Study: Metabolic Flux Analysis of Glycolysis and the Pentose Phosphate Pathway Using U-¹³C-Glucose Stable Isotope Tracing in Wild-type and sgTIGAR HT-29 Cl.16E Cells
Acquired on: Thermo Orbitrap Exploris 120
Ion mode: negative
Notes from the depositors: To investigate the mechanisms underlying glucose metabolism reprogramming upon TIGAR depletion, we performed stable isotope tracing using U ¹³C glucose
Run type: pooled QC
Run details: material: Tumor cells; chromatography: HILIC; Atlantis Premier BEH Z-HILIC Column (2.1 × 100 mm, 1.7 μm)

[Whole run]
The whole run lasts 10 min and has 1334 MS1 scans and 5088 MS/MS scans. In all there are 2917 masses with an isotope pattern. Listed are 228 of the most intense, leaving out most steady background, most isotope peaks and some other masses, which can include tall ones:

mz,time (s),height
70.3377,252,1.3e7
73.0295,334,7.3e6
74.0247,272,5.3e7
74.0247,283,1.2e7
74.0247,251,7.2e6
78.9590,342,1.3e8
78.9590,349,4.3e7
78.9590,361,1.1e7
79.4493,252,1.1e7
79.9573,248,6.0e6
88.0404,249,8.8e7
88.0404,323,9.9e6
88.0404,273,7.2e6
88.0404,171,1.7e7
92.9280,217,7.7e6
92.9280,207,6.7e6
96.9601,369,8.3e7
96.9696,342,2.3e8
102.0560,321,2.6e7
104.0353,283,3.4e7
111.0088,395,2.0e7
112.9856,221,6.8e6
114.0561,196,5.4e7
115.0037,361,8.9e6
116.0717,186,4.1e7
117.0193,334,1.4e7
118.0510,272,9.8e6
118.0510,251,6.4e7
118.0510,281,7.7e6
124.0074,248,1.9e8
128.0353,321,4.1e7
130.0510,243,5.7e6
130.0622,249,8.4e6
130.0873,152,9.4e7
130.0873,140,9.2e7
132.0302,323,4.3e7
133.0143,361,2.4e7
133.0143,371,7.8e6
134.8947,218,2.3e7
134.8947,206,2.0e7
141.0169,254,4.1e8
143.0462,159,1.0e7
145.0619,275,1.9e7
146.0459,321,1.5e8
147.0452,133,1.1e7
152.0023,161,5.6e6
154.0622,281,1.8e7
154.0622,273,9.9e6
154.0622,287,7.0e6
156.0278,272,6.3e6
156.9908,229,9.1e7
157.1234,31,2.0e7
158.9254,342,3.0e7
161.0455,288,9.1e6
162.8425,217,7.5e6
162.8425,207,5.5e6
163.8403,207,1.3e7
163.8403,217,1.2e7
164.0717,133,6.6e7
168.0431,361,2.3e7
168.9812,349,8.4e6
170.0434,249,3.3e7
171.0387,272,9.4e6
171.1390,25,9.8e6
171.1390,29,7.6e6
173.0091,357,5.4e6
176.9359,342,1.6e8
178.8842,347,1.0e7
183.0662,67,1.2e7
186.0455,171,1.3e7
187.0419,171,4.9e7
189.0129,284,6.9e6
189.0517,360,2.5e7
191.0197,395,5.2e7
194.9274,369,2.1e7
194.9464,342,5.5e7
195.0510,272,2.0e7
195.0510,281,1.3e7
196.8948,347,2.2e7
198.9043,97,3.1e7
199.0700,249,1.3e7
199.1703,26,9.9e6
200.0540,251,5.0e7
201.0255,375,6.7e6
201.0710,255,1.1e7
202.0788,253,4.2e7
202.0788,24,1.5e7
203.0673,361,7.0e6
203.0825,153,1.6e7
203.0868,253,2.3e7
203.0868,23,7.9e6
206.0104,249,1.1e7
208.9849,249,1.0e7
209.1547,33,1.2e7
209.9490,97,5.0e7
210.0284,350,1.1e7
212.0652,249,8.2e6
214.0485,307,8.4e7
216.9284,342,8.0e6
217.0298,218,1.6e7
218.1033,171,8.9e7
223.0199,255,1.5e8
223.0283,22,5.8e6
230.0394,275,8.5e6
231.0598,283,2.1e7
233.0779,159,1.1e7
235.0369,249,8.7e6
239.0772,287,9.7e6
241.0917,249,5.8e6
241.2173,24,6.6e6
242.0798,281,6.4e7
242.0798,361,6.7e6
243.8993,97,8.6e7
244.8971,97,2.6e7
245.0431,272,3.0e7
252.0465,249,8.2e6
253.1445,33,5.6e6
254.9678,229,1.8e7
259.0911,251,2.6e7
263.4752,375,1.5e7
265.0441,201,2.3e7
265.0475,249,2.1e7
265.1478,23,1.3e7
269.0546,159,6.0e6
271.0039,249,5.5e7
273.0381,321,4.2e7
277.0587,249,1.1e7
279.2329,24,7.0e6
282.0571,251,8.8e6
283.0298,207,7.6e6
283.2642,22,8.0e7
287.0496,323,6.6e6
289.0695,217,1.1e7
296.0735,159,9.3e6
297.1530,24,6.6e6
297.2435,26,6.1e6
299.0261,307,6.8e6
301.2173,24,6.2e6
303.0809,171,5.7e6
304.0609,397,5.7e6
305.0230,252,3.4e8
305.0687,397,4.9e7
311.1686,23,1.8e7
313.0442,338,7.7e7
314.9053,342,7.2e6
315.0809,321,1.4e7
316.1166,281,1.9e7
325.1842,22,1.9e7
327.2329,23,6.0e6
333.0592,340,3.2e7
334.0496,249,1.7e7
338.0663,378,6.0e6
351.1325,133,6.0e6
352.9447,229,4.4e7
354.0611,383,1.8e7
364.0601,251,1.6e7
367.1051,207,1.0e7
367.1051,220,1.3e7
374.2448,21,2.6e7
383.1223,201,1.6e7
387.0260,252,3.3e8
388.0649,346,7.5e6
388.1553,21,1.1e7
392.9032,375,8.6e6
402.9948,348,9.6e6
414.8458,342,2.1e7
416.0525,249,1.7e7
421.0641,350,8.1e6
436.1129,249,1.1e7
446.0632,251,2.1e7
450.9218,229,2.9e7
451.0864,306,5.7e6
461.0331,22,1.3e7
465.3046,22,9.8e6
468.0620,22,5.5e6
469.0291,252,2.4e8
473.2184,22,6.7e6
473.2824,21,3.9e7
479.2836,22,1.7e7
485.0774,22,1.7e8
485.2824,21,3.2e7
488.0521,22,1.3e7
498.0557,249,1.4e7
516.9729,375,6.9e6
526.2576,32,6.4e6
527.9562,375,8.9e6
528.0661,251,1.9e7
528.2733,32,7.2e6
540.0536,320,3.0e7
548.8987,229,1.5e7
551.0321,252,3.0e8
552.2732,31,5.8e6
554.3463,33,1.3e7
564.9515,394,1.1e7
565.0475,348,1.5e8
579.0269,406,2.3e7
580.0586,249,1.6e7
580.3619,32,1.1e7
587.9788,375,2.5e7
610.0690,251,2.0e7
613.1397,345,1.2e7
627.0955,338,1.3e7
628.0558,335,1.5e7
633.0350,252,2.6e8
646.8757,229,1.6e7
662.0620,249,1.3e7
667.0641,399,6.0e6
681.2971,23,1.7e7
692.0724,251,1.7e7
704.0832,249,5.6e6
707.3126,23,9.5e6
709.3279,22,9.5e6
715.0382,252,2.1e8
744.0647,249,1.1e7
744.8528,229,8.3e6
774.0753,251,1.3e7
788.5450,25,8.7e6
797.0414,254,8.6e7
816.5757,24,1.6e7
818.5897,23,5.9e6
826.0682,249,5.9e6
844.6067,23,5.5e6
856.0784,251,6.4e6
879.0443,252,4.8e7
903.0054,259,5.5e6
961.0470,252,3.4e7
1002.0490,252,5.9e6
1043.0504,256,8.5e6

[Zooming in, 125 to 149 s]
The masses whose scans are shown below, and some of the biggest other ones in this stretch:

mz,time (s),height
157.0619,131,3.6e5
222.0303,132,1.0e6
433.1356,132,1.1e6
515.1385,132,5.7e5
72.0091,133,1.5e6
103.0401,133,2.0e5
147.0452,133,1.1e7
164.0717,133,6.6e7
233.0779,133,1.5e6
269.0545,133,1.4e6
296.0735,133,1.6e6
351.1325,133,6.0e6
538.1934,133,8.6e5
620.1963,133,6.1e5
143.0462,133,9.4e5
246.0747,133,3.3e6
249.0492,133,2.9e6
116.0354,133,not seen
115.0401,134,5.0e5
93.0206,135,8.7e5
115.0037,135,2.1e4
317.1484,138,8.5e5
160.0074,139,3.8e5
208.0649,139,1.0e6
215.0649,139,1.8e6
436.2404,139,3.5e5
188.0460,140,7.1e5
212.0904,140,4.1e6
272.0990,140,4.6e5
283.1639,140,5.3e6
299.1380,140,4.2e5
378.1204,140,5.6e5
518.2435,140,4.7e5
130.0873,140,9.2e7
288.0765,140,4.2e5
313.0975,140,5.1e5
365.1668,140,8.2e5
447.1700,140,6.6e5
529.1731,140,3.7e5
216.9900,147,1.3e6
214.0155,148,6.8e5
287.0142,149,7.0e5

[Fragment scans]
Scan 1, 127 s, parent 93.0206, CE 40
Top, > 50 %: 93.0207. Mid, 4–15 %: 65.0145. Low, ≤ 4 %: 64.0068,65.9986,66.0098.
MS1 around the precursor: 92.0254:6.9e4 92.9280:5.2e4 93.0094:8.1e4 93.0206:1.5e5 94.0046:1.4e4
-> Likely formula C3H2N4 ([M-H]-, ion C3HN4-). The spectrum may be mixed.

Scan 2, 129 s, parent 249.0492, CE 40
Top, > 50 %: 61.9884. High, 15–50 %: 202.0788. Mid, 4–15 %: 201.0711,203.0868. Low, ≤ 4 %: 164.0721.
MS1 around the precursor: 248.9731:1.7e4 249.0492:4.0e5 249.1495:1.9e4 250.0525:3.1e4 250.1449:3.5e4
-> Candidate ion formulas, none certain: C4H14N2O8P-, score 0.10.

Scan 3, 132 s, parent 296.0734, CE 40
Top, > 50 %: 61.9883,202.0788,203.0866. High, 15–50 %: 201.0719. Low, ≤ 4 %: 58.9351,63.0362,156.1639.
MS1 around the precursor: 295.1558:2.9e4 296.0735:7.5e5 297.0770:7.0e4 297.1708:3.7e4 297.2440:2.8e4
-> Candidate ion formulas, none certain: C17H11FNO3-, score 0.30.

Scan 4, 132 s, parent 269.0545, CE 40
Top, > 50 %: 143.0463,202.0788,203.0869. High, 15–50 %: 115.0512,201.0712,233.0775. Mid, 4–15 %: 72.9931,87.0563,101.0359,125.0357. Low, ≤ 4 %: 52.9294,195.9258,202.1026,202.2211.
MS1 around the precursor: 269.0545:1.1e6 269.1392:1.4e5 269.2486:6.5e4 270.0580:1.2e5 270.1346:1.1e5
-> Likely formula C8H14N2O6 ([M+Cl]-, ion C8H14ClN2O6-). This ion alone may not settle the call.
Annotated peaks:
72.9931: C2HO3-
87.0563: C3H7N2O-
101.0359: C3H5N2O2-
115.0512: C4H7N2O2-
125.0357: C5H5N2O2-
143.0463: C5H7N2O3-
233.0775: C8H13N2O6- (HCl lost)

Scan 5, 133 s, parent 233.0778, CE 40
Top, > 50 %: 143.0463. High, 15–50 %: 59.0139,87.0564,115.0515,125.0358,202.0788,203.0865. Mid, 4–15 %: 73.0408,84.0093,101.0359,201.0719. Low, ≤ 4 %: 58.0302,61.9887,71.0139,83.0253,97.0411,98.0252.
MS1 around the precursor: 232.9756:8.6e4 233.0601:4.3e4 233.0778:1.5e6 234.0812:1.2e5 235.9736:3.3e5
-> Elutes with scan 4, and together they fit one molecule, C8H14N2O6, as [M+Cl]- there and [M-H]- here. The ion is then C8H13N2O6-.
Annotated peaks:
59.0139: C2H3O2-
73.0408: C2H5N2O-
84.0093: C3H2NO2-
87.0564: C3H7N2O-
101.0359: C3H5N2O2-
115.0515: C4H7N2O2-
125.0358: C5H5N2O2-
143.0463: C5H7N2O3- (C3H6O3 lost)

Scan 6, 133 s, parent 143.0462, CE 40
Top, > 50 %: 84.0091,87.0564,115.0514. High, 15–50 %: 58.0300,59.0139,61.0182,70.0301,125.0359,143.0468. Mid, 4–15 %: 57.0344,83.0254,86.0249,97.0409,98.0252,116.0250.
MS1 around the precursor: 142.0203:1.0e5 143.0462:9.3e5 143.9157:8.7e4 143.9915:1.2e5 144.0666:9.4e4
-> Elutes with scan 4, whose fragments include this mass, so it may be a piece broken off in the ion source. From this scan alone: Ion formula C5H7N2O3-; adduct and structure open.
Annotated peaks:
57.0344: C3H5O- (C2H2N2O2 lost)
58.0300: C2H4NO- (C3H3NO2 lost)
59.0139: C2H3O2- (C3H4N2O lost)
70.0301: C3H4NO- (C2H3NO2 lost)
83.0254: C3H3N2O- (C2H4O2 lost)
84.0091: C3H2NO2- (C2H5NO lost)
86.0249: C3H4NO2- (C2H3NO lost)
87.0564: C3H7N2O- (C2O2 lost)
97.0409: C4H5N2O- (CH2O2 lost)
98.0252: C4H4NO2- (CH3NO lost)
115.0514: C4H7N2O2- (CO lost)
125.0359: C5H5N2O2- (H2O lost)
143.0468: C5H7N2O3- (precursor)

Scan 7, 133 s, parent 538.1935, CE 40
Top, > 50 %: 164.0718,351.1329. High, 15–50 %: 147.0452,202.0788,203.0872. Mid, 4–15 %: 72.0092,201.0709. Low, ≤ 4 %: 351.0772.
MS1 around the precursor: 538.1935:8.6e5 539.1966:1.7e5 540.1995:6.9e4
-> Candidate ion formulas, none certain: C25H32NO12-, score 0.86. If right, neutral C25H33NO12, [M-H]-. If C25H32NO12-: peaks explained: 164.0718 C9H10NO2-, 147.0452 C9H7O2-, 72.0092 C2H2NO2-.

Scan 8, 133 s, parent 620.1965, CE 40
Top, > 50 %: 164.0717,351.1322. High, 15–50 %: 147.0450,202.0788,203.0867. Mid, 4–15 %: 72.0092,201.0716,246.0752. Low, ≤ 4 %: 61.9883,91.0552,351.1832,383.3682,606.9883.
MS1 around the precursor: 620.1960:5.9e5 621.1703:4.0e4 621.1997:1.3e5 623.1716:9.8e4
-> Low-mass fragments fit 72.0092 C2H2NO2-. Candidate ion formulas, none certain: C29H34NO14-, score 0.27.

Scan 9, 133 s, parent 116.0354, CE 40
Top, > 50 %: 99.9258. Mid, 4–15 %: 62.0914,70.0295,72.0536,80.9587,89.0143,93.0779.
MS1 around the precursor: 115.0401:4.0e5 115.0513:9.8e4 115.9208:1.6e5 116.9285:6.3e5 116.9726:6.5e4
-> Ion formula probably C4H6NO3-.

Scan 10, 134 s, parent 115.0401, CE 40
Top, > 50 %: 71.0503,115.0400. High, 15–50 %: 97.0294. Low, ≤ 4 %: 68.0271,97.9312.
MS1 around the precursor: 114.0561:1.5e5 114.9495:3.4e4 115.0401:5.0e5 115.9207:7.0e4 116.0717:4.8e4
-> Likely formula C5H8O3 ([M-H]-, ion C5H7O3-).
Annotated peaks:
71.0503: C4H7O- (CO2 lost)
97.0294: C5H5O2- (H2O lost)
115.0400: C5H7O3- (precursor)
Possible structures for C5H8O3 [M-H]- (probability):
41% Levulinic acid, CC(=O)CCC(=O)O
18% 5-oxopentanoate, O=CCCCC(=O)O
3% 2-(2-methyloxiran-2-yl)acetic acid, CC1(CC(=O)O)CO1 (in silico)
38% something else

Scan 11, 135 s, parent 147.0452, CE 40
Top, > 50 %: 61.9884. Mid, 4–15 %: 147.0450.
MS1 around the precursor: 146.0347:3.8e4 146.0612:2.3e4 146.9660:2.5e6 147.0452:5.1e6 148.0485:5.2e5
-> Ion formula probably C9H7O2-. Some main peaks are unassigned, so the spectrum may be mixed.

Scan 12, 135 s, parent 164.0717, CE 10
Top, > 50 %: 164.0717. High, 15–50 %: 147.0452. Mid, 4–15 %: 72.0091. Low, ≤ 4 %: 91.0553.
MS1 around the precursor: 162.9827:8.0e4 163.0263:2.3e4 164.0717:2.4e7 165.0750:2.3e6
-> C9H11NO2, seen as [M-H]-; assigned to Phenylalanine, NC(Cc1ccccc1)C(=O)O.
Annotated peaks:
72.0091: C2H2NO2- (C7H8 lost)
147.0452: C9H7O2- (NH3 lost)
164.0717: C9H10NO2- (precursor)
Possible structures for C9H11NO2 [M-H]- (probability):
97% Phenylalanine, NC(Cc1ccccc1)C(=O)O
3% something else

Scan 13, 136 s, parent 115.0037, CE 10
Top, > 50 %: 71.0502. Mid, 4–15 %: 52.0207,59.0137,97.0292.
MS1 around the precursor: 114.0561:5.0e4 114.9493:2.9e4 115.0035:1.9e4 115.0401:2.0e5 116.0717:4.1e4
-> Ion formula C4H3O4-; adduct and structure open. The spectrum may be mixed.

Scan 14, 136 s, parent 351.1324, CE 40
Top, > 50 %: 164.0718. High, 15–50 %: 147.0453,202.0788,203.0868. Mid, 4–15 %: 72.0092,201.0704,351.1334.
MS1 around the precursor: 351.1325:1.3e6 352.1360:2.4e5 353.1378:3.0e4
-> Elutes with scan 12, and together they fit one molecule, C9H11NO2, as [M-H]- there and [2M+Na-2H]- here. Without that clue: Candidate ion formulas, none certain: C18H18F3N2O2-, score 0.89. If right, neutral C18H19F3N2O2, [M-H]-. If C18H18F3N2O2-: fragments: 164.0718 C9H10NO2-, 147.0453 C9H7O2-, 72.0092 C2H2NO2-.

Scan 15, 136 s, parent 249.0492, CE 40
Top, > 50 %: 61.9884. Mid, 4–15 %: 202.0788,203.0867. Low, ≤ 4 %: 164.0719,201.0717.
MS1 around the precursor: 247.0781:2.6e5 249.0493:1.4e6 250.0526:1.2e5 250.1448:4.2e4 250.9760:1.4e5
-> Candidate ion formulas, none certain: C4H14N2O8P-, score 0.10.

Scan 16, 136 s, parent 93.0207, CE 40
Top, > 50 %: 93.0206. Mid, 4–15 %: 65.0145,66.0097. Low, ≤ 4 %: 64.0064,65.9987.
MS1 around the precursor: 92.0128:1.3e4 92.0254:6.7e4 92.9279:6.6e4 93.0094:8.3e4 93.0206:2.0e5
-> Likely formula C3H2N4 ([M-H]-, ion C3HN4-).

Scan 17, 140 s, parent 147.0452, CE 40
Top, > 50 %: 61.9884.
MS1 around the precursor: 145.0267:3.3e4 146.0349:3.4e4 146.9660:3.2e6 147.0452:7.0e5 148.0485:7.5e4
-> Appears at about the same time as scan 12, which has this ion among its fragments, so it may be a piece formed before the scan. Going by this scan only: Ion formula probably C9H7O2-. This scan alone may not settle the call. Some main peaks are unassigned, so the spectrum may be mixed. The spectrum may be mixed.

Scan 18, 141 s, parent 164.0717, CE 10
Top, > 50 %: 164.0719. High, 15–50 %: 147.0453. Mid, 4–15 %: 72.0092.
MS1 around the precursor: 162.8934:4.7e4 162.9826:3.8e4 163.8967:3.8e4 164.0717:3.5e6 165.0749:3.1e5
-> C9H11NO2, seen as [M-H]-; assigned to Phenylalanine, NC(Cc1ccccc1)C(=O)O.
Annotated peaks:
72.0092: C2H2NO2- (C7H8 lost)
147.0453: C9H7O2- (NH3 lost)
164.0719: C9H10NO2- (precursor)
Possible structures for C9H11NO2 [M-H]- (probability):
97% Phenylalanine, NC(Cc1ccccc1)C(=O)O
3% something else

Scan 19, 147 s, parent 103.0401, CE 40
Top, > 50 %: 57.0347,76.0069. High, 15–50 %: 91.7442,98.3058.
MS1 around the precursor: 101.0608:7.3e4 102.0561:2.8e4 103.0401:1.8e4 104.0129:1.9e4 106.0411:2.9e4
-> Ion formula C4H7O3-; adduct and structure open. This scan alone may not settle the call.

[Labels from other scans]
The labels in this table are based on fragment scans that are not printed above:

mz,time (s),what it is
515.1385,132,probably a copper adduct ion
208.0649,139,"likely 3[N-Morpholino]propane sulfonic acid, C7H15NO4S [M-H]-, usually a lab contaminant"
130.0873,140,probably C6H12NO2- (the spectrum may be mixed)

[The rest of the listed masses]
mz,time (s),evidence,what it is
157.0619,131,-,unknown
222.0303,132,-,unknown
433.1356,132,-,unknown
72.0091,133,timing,probably an in-source fragment of the molecule that gives 164.0717 (Phenylalanine)
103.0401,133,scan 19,probably C4H7O3-
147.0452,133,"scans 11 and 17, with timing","C9H7O2-, probably an in-source fragment of the molecule that gives 164.0717 (Phenylalanine)"
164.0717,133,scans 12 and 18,"Phenylalanine, C9H11NO2 [M-H]-"
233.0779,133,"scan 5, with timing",probably [M-H]- of the molecule that gives 269.0545 (C8H14N2O6)
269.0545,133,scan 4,probably C8H14N2O6 [M+Cl]-
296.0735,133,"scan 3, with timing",probably [M+NO3]- of the molecule that gives 269.0545 (C8H14N2O6)
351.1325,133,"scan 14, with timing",probably [2M+Na-2H]- of the molecule that gives 164.0717 (Phenylalanine)
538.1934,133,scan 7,unknown
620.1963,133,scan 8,unknown
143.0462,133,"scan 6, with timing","C5H7N2O3-, probably an in-source fragment of the molecule that gives 269.0545 (C8H14N2O6)"
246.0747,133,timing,probably [M-H+CH3COONa]- of the molecule that gives 164.0717 (Phenylalanine)
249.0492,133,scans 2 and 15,unknown
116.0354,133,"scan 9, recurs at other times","tentatively C4H6NO3- (not in the survey scan, so doubtful) (perhaps background, or a peak's tail)"
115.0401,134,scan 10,probably C5H8O3 [M-H]-
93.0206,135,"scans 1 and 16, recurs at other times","probably C3H2N4 [M-H]- (the spectrum may be mixed) (perhaps background, or a peak's tail)"
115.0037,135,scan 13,probably C4H3O4- (the spectrum may be mixed)
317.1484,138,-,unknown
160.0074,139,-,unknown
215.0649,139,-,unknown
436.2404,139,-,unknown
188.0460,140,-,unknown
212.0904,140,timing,probably [M-H+CH3COONa]- of the molecule that gives 130.0873 (C6H13NO2)
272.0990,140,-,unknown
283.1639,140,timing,probably [2M+Na-2H]- of the molecule that gives 130.0873 (C6H13NO2)
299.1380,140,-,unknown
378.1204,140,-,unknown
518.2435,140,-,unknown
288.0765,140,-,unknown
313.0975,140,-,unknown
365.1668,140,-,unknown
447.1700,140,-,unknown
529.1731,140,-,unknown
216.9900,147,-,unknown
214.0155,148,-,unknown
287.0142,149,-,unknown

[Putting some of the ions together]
- At 133 s, 5 masses probably come from one molecule, Phenylalanine (C9H11NO2): 164.0717 [M-H]-, 246.0747 [M-H+CH3COONa]-, 351.1325 [2M+Na-2H]-, 72.0091 fragment and 147.0452 fragment.
- At 133 s, 4 masses probably come from one molecule, C8H14N2O6: 269.0545 [M+Cl]-, 233.0779 [M-H]-, 296.0735 [M+NO3]- and 143.0462 fragment.
- At 140 s, 3 masses probably come from one molecule, C6H13NO2: 130.0873 [M-H]-, 212.0904 [M-H+CH3COONa]- and 283.1639 [2M+Na-2H]-.